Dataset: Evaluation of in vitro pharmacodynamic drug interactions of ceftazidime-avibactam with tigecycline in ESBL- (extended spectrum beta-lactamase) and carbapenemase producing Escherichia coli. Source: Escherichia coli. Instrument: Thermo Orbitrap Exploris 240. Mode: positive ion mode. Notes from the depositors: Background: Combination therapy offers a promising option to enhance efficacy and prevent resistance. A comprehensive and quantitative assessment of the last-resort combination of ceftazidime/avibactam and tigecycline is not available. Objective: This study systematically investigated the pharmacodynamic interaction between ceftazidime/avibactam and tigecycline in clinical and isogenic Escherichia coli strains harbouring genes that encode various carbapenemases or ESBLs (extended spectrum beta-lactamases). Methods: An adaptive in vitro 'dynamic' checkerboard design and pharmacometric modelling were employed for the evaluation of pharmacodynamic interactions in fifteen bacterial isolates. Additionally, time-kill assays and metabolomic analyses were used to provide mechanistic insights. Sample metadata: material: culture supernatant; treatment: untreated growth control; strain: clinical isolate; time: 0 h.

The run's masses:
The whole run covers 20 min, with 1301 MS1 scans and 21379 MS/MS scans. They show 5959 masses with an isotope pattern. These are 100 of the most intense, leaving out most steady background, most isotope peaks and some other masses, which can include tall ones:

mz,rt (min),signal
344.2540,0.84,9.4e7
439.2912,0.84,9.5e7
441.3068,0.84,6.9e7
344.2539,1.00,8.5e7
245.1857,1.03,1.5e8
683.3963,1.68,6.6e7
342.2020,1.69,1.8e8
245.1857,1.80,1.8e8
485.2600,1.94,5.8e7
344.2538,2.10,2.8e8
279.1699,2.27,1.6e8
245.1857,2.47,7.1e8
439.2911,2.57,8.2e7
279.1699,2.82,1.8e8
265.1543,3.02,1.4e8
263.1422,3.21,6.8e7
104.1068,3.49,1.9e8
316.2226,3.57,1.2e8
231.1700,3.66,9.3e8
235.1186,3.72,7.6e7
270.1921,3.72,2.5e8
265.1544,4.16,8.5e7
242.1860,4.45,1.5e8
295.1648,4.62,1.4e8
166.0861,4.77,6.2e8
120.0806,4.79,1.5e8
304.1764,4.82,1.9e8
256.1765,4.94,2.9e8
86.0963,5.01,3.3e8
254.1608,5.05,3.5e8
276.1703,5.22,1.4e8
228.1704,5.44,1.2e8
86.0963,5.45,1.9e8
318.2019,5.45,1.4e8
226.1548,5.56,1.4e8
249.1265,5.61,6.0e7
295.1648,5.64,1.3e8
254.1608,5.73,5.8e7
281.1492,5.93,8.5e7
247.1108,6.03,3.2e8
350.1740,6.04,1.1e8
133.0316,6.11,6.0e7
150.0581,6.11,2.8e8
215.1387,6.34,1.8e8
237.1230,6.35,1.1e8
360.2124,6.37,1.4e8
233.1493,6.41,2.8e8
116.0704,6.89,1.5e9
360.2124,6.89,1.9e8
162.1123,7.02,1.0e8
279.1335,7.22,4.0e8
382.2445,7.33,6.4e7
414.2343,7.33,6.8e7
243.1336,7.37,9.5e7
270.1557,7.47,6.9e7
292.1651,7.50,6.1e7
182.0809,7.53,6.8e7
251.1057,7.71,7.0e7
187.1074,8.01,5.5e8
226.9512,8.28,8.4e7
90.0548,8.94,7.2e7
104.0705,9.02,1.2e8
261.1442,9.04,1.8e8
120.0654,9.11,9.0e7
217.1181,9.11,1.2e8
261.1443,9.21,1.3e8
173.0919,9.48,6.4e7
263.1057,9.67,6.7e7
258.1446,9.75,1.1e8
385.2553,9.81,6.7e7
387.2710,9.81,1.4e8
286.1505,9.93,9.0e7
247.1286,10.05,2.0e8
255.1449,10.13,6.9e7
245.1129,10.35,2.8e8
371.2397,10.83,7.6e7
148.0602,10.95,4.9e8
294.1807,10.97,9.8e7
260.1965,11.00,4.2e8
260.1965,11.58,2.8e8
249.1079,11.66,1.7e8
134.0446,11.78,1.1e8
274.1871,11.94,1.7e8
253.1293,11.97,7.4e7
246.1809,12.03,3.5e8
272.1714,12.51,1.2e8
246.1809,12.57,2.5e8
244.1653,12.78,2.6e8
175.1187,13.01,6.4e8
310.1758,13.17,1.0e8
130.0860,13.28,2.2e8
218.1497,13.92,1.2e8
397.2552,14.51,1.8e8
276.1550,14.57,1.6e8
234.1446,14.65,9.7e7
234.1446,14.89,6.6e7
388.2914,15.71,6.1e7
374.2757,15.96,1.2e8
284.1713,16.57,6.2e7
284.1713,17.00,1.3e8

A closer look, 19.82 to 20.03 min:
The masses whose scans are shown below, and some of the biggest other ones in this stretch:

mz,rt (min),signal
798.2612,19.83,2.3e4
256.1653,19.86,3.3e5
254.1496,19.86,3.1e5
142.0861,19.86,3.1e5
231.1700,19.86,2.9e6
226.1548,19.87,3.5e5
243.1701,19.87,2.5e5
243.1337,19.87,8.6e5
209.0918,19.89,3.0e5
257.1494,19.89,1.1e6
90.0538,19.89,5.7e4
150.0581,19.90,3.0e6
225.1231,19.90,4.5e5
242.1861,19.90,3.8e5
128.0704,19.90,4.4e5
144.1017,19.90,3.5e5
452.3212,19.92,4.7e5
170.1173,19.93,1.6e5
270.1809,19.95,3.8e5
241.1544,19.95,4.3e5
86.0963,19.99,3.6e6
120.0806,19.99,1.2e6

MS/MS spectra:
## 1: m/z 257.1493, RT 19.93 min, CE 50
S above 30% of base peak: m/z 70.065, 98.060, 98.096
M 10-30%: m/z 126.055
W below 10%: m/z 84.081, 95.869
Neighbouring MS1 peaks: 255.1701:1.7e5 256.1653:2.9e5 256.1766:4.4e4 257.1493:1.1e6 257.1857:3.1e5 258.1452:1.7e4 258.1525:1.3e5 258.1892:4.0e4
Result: Composition C12H21N2O4+; not identified further. (p = 0.90). Likely class: Carboxylic acids and derivatives.
Candidates for C12H20N2O4 [M+H]+, with the chance of each: CCC(C)C(NC(=O)C1CCCN1C=O)C(=O)O (in silico) (6%); CC(C)CC(NC(=O)C1CCCN1C=O)C(=O)O (in silico) (4%); none of these (90%)
Peak assignments: 70.065: C4H8N+; 84.081: C5H10N+; 98.060: C5H8NO+; 98.096: C6H12N+; 126.055: C6H8NO2+

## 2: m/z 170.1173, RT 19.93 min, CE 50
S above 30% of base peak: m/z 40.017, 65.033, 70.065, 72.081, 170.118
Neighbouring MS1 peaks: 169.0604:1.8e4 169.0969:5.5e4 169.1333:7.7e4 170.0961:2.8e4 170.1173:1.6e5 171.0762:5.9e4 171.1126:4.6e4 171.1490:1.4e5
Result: Composition C9H16NO2+; not identified further. (p = 1.00).
Peak assignments: 70.065: C4H8N+; 72.081: C4H10N+ (C5H6O2 lost); 170.118: C9H16NO2+ precursor

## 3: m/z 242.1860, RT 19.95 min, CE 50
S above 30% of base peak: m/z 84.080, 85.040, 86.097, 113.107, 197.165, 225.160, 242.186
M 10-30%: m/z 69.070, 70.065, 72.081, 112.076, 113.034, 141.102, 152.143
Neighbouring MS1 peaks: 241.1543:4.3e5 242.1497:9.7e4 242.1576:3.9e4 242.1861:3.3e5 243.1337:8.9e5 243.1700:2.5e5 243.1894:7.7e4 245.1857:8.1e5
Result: Composition C12H24N3O2+; not identified further. (p = 0.98).
Peak assignments: 69.070: C5H9+; 70.065: C4H8N+; 72.081: C4H10N+; 84.080: C5H10N+; 85.040: C3H5N2O+; 86.097: C5H12N+; 112.076: C6H10NO+; 113.034: C4H5N2O2+; 113.107: C6H13N2+; 141.102: C7H13N2O+; 152.143: C10H18N+ (C2H6N2O2 lost); 197.165: C11H21N2O+ (CH3NO lost); 225.160: C12H21N2O2+ (NH3 lost); 242.186: C12H24N3O2+ precursor

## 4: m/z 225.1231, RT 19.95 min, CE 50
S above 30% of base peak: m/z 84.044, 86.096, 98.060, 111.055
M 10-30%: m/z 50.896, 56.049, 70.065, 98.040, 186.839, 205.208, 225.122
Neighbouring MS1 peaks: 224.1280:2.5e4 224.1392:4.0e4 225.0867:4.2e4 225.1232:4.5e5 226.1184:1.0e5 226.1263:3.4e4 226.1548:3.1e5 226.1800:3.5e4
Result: Composition C11H17N2O3+; not identified further. (p = 1.00).
Candidates, with the chance of each: CC(C)CC1NC(=O)C2CC(=O)CN2C1=O as [M+H]+ (in silico) (4%); CC(C)CC1NC(=O)C(CCC(=O)O)NC1=O as [M+H-H2O]+ (3%); Pyroglutamylleucine, CC(C)CC(NC(=O)C1CCC(=O)N1)C(=O)O as [M+H-H2O]+ (3%); none of these (90%)
Peak assignments: 56.049: C3H6N+; 70.065: C4H8N+; 84.044: C4H6NO+; 86.096: C5H12N+; 98.060: C5H8NO+; 111.055: C5H7N2O+; 225.122: C11H17N2O3+ precursor

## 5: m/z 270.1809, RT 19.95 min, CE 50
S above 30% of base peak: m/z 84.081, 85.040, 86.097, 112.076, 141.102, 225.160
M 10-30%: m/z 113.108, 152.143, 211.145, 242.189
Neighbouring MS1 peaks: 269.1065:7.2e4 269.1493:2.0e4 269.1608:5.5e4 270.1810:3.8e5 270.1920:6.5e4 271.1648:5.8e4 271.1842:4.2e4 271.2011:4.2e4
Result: Composition C13H24N3O3+; not identified further. (p = 0.94). Likely class: Carboxylic acids and derivatives.
Peak assignments: 84.081: C5H10N+; 85.040: C3H5N2O+; 86.097: C5H12N+; 112.076: C6H10NO+; 113.108: C6H13N2+; 141.102: C7H13N2O+; 152.143: C10H18N+; 211.145: C11H19N2O2+ (C2H5NO lost); 225.160: C12H21N2O2+ (CH3NO lost)

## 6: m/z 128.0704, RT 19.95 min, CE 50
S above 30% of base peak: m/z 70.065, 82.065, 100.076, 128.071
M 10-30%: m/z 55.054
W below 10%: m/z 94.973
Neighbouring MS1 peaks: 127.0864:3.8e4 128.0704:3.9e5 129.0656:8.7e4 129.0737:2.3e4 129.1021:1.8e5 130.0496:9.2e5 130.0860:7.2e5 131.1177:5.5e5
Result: Likely formula C6H9NO2 ([M+H]+, ion C6H10NO2+). (p = 0.78).
Peak assignments: 55.054: C4H7+ (C2H3NO2 lost); 70.065: C4H8N+ (C2H2O2 lost); 82.065: C5H8N+ (CH2O2 lost); 100.076: C5H10NO+ (CO lost); 128.071: C6H10NO2+ precursor

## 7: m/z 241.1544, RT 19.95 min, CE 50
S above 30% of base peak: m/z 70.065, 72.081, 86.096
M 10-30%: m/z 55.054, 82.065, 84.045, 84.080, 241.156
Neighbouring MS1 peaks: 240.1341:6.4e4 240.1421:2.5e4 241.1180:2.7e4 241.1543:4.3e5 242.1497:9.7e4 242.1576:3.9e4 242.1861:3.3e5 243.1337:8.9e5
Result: Composition C12H21N2O3+; not identified further. (p = 1.00). Likely class: Carboxylic acids and derivatives.
Peak assignments: 55.054: C4H7+; 70.065: C4H8N+; 72.081: C4H10N+; 82.065: C5H8N+; 84.045: C4H6NO+; 84.080: C5H10N+; 86.096: C5H12N+; 241.156: C12H21N2O3+ precursor

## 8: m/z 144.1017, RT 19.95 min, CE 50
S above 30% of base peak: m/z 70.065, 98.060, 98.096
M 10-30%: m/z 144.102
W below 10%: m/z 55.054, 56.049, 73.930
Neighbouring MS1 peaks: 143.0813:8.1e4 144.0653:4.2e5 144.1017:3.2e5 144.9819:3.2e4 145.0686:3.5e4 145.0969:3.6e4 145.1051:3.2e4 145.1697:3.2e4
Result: Composition C7H14NO2+; not identified further. (p = 1.00).
Peak assignments: 55.054: C4H7+ (C3H7NO2 lost); 56.049: C3H6N+ (C4H8O2 lost); 70.065: C4H8N+ (C3H6O2 lost); 98.060: C5H8NO+ (C2H6O lost); 98.096: C6H12N+ (CH2O2 lost); 144.102: C7H14NO2+ precursor

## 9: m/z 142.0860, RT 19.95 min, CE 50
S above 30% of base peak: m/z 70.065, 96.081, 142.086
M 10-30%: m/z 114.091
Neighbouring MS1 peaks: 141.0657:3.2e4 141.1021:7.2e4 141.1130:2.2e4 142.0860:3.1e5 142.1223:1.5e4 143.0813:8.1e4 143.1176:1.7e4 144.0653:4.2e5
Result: Composition C7H12NO2+; not identified further. (p = 1.00).
Peak assignments: 70.065: C4H8N+ (C3H4O2 lost); 96.081: C6H10N+ (CH2O2 lost); 114.091: C6H12NO+ (CO lost); 142.086: C7H12NO2+ precursor

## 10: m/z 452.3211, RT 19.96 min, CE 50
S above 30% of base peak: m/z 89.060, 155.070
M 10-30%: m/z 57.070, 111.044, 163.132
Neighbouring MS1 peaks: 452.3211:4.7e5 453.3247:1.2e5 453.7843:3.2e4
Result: [M+NH4]+ of C22H42O8: Bis[2-(2-butoxyethoxy)ethyl] hexandioate, CCCCOCCOCCOC(=O)CCCCC(=O)OCCOCCOCCCC, or an isomer much like it. (p = 0.93).
Candidates for C22H42O8 [M+NH4]+, with the chance of each: Bis[2-(2-butoxyethoxy)ethyl] hexandioate, CCCCOCCOCCOC(=O)CCCCC(=O)OCCOCCOCCCC (46%); none of these (54%)
Peak assignments: 57.070: C4H9+; 89.060: C4H9O2+; 111.044: C6H7O2+; 155.070: C8H11O3+; 163.132: C8H19O3+

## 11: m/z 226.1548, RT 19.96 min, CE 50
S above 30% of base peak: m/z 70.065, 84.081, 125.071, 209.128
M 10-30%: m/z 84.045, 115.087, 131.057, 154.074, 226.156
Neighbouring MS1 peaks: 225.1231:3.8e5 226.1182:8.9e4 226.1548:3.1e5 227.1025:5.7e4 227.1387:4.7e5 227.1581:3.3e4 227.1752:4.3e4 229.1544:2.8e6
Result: Composition C11H20N3O2+; not identified further. (p = 0.99). Likely class: Carboxylic acids and derivatives.
Peak assignments: 70.065: C4H8N+; 84.045: C4H6NO+; 84.081: C5H10N+; 115.087: C5H11N2O+; 125.071: C6H9N2O+; 154.074: C7H10N2O2+•; 209.128: C11H17N2O2+ (NH3 lost); 226.156: C11H20N3O2+ precursor

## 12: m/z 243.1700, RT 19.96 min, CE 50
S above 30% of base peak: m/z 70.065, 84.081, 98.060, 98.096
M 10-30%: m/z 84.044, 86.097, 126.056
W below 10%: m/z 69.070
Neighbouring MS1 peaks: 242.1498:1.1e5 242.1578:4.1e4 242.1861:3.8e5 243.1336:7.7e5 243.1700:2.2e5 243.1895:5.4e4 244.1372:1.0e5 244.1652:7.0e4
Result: Composition C12H23N2O3+; not identified further. (p = 0.96).
Peak assignments: 69.070: C5H9+; 70.065: C4H8N+; 84.044: C4H6NO+; 84.081: C5H10N+; 86.097: C5H12N+; 98.060: C5H8NO+; 98.096: C6H12N+; 126.056: C6H8NO2+

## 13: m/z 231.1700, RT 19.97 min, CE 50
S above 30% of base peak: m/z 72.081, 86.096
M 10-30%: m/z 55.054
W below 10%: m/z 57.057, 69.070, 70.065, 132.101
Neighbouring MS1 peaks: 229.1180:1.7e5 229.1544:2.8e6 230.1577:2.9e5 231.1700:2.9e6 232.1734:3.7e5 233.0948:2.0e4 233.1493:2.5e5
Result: [M+H]+ of ValylIsoleucine (C11H22N2O3); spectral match. CCC(C)C(NC(=O)C(N)C(C)C)C(=O)O Isomers are not excluded. Class: Organic acids and derivatives / Carboxylic acids and derivatives.
Peak assignments: 55.054: C4H7+; 70.065: C4H8N+; 72.081: C4H10N+; 86.096: C5H12N+; 132.101: C6H14NO2+ (C5H9NO lost)

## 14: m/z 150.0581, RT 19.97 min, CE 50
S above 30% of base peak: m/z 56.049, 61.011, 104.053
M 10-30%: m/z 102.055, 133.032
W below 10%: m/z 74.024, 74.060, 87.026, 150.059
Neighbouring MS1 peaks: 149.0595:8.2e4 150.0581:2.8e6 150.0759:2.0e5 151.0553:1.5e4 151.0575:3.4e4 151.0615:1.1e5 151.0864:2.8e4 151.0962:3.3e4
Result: Neutral formula C5H11NO2S ([M+H]+); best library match Methionine, SMILES CSCCC(N)C(=O)O. Stereochemistry is not determined. Compound class: Carboxylic acids and derivatives.
Peak assignments: 56.049: C3H6N+ (C2H6O2S lost); 61.011: C2H5S+ (C3H7NO2 lost); 74.024: C2H4NO2+ (C3H8S lost); 74.060: C3H8NO+ (C2H4OS lost); 87.026: C4H7S+ (CH5NO2 lost); 102.055: C4H8NO2+ (CH4S lost); 104.053: C4H10NS+ (CH2O2 lost); 133.032: C5H9O2S+ (NH3 lost); 150.059: C5H12NO2S+ precursor

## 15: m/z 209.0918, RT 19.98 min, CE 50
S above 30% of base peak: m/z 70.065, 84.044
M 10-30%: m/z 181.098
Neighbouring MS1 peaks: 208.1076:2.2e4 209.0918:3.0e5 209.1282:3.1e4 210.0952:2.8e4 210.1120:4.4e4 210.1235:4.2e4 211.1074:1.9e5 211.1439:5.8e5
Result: Composition C10H13N2O3+; not identified further. (p = 1.00). Likely class: Carboxylic acids and derivatives.
Candidates, with the chance of each: 1,7-diazatricyclo[7.3.0.03,7]dodecane-2,6,8-trione, O=C1C2CCC(=O)N2C(=O)C2CCCN12 as [M+H]+ (21%); Cyclo(Pro-Glu), O=C(O)CCC1NC(=O)C2CCCN2C1=O as [M+H-H2O]+ (10%); PyroGlu-Pro, O=C1CCC(C(=O)N2CCCC2C(=O)O)N1 as [M+H-H2O]+ (6%); none of these (63%)
Peak assignments: 70.065: C4H8N+; 84.044: C4H6NO+; 181.098: C9H13N2O2+ (CO lost)

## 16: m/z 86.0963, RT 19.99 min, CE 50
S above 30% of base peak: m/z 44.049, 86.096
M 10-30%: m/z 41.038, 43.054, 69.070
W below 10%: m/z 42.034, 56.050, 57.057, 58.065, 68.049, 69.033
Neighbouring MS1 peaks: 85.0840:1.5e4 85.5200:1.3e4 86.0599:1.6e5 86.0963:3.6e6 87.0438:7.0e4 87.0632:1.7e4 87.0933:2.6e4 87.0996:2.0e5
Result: Composition C5H12N+; not identified further. (p = 1.00).
Peak assignments: 41.038: C3H5+ (C2H7N lost); 42.034: C2H4N+ (C3H8 lost); 43.054: C3H7+ (C2H5N lost); 44.049: C2H6N+ (C3H6 lost); 69.070: C5H9+ (NH3 lost); 86.096: C5H12N+ precursor

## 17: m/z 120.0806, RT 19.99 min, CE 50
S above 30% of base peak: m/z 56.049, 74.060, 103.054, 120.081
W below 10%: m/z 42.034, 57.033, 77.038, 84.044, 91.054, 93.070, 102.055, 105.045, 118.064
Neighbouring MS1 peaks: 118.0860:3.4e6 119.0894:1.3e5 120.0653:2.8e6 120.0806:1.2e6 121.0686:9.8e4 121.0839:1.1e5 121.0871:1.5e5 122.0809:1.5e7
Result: Composition C8H10N+; not identified further. May be an in-source fragment. (p = 1.00).
Peak assignments: 56.049: C3H6N+ (C5H4 lost); 77.038: C6H5+ (C2H5N lost); 91.054: C7H7+ (CH3N lost); 93.070: C7H9+ (HCN lost); 103.054: C8H7+ (NH3 lost); 120.081: C8H10N+ precursor

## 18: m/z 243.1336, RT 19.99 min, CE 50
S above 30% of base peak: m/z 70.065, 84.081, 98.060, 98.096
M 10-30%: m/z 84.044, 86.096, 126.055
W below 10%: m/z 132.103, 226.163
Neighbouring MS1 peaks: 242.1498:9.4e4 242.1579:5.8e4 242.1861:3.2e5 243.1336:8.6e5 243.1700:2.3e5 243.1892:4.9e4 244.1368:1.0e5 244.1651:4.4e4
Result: Composition C11H19N2O4+; not identified further. (p = 0.99).
Peak assignments: 70.065: C4H8N+; 84.044: C4H6NO+; 84.081: C5H10N+; 86.096: C5H12N+; 98.060: C5H8NO+; 98.096: C6H12N+; 126.055: C6H8NO2+; 132.103: C6H14NO2+

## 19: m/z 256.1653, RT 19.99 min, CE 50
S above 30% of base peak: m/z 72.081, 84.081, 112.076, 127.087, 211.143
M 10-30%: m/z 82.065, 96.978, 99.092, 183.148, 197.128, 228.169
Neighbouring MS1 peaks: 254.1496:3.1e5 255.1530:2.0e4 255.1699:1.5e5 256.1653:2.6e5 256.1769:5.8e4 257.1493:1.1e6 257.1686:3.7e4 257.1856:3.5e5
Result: Composition C12H22N3O3+; not identified further. (p = 0.99). Likely class: Carboxylic acids and derivatives.
Peak assignments: 72.081: C4H10N+; 82.065: C5H8N+; 84.081: C5H10N+; 99.092: C5H11N2+; 112.076: C6H10NO+; 127.087: C6H11N2O+; 197.128: C10H17N2O2+ (C2H5NO lost); 211.143: C11H19N2O2+ (CH3NO lost)

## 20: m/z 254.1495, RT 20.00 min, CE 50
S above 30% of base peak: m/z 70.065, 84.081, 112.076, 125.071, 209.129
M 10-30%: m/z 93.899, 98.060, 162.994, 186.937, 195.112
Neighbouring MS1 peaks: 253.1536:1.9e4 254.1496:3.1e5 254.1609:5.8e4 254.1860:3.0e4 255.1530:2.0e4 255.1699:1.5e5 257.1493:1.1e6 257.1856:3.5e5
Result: Composition C12H20N3O3+; not identified further. (p = 0.92). Likely class: Carboxylic acids and derivatives.
Peak assignments: 70.065: C4H8N+; 84.081: C5H10N+; 98.060: C5H8NO+; 112.076: C6H10NO+; 125.071: C6H9N2O+; 195.112: C10H15N2O2+ (C2H5NO lost); 209.129: C11H17N2O2+ (CH3NO lost)

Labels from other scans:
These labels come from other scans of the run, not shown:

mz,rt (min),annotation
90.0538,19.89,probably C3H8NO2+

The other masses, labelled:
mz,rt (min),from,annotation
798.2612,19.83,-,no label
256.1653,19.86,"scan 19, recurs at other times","C12H22N3O3+ (perhaps background, or a peak's tail)"
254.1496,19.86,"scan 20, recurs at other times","C12H20N3O3+ (perhaps background, or a peak's tail)"
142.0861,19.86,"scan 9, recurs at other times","C7H12NO2+ (perhaps background, or a peak's tail)"
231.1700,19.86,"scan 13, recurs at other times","putatively ValylIsoleucine or an isomer, C11H22N2O3 [M+H]+ (perhaps background, or a peak's tail)"
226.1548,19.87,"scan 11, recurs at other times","C11H20N3O2+ (perhaps background, or a peak's tail)"
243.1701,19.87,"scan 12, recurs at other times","C12H23N2O3+ (perhaps background, or a peak's tail)"
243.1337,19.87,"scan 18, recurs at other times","C11H19N2O4+ (perhaps background, or a peak's tail)"
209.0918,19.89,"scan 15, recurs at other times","C10H13N2O3+ (perhaps background, or a peak's tail)"
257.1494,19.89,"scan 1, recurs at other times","C12H21N2O4+ (perhaps background, or a peak's tail)"
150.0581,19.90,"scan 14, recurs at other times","putatively Methionine, C5H11NO2S [M+H]+ (perhaps background, or a peak's tail)"
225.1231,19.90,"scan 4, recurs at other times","C11H17N2O3+ (perhaps background, or a peak's tail)"
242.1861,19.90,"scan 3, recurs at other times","C12H24N3O2+ (perhaps background, or a peak's tail)"
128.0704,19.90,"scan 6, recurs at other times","probably C6H9NO2 [M+H]+ (perhaps background, or a peak's tail)"
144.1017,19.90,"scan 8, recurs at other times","C7H14NO2+ (perhaps background, or a peak's tail)"
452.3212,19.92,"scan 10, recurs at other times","Bis[2-(2-butoxyethoxy)ethyl] hexandioate or an isomer, C22H42O8 [M+NH4]+, usually a lab contaminant (perhaps background, or a peak's tail)"
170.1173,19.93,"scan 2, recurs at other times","C9H16NO2+ (perhaps background, or a peak's tail)"
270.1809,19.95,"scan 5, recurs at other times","C13H24N3O3+ (perhaps background, or a peak's tail)"
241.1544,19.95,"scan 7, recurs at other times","C12H21N2O3+ (perhaps background, or a peak's tail)"
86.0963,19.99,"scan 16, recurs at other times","C5H12N+ (perhaps background, or a peak's tail)"
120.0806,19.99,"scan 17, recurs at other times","C8H10N+ (perhaps background, or a peak's tail)"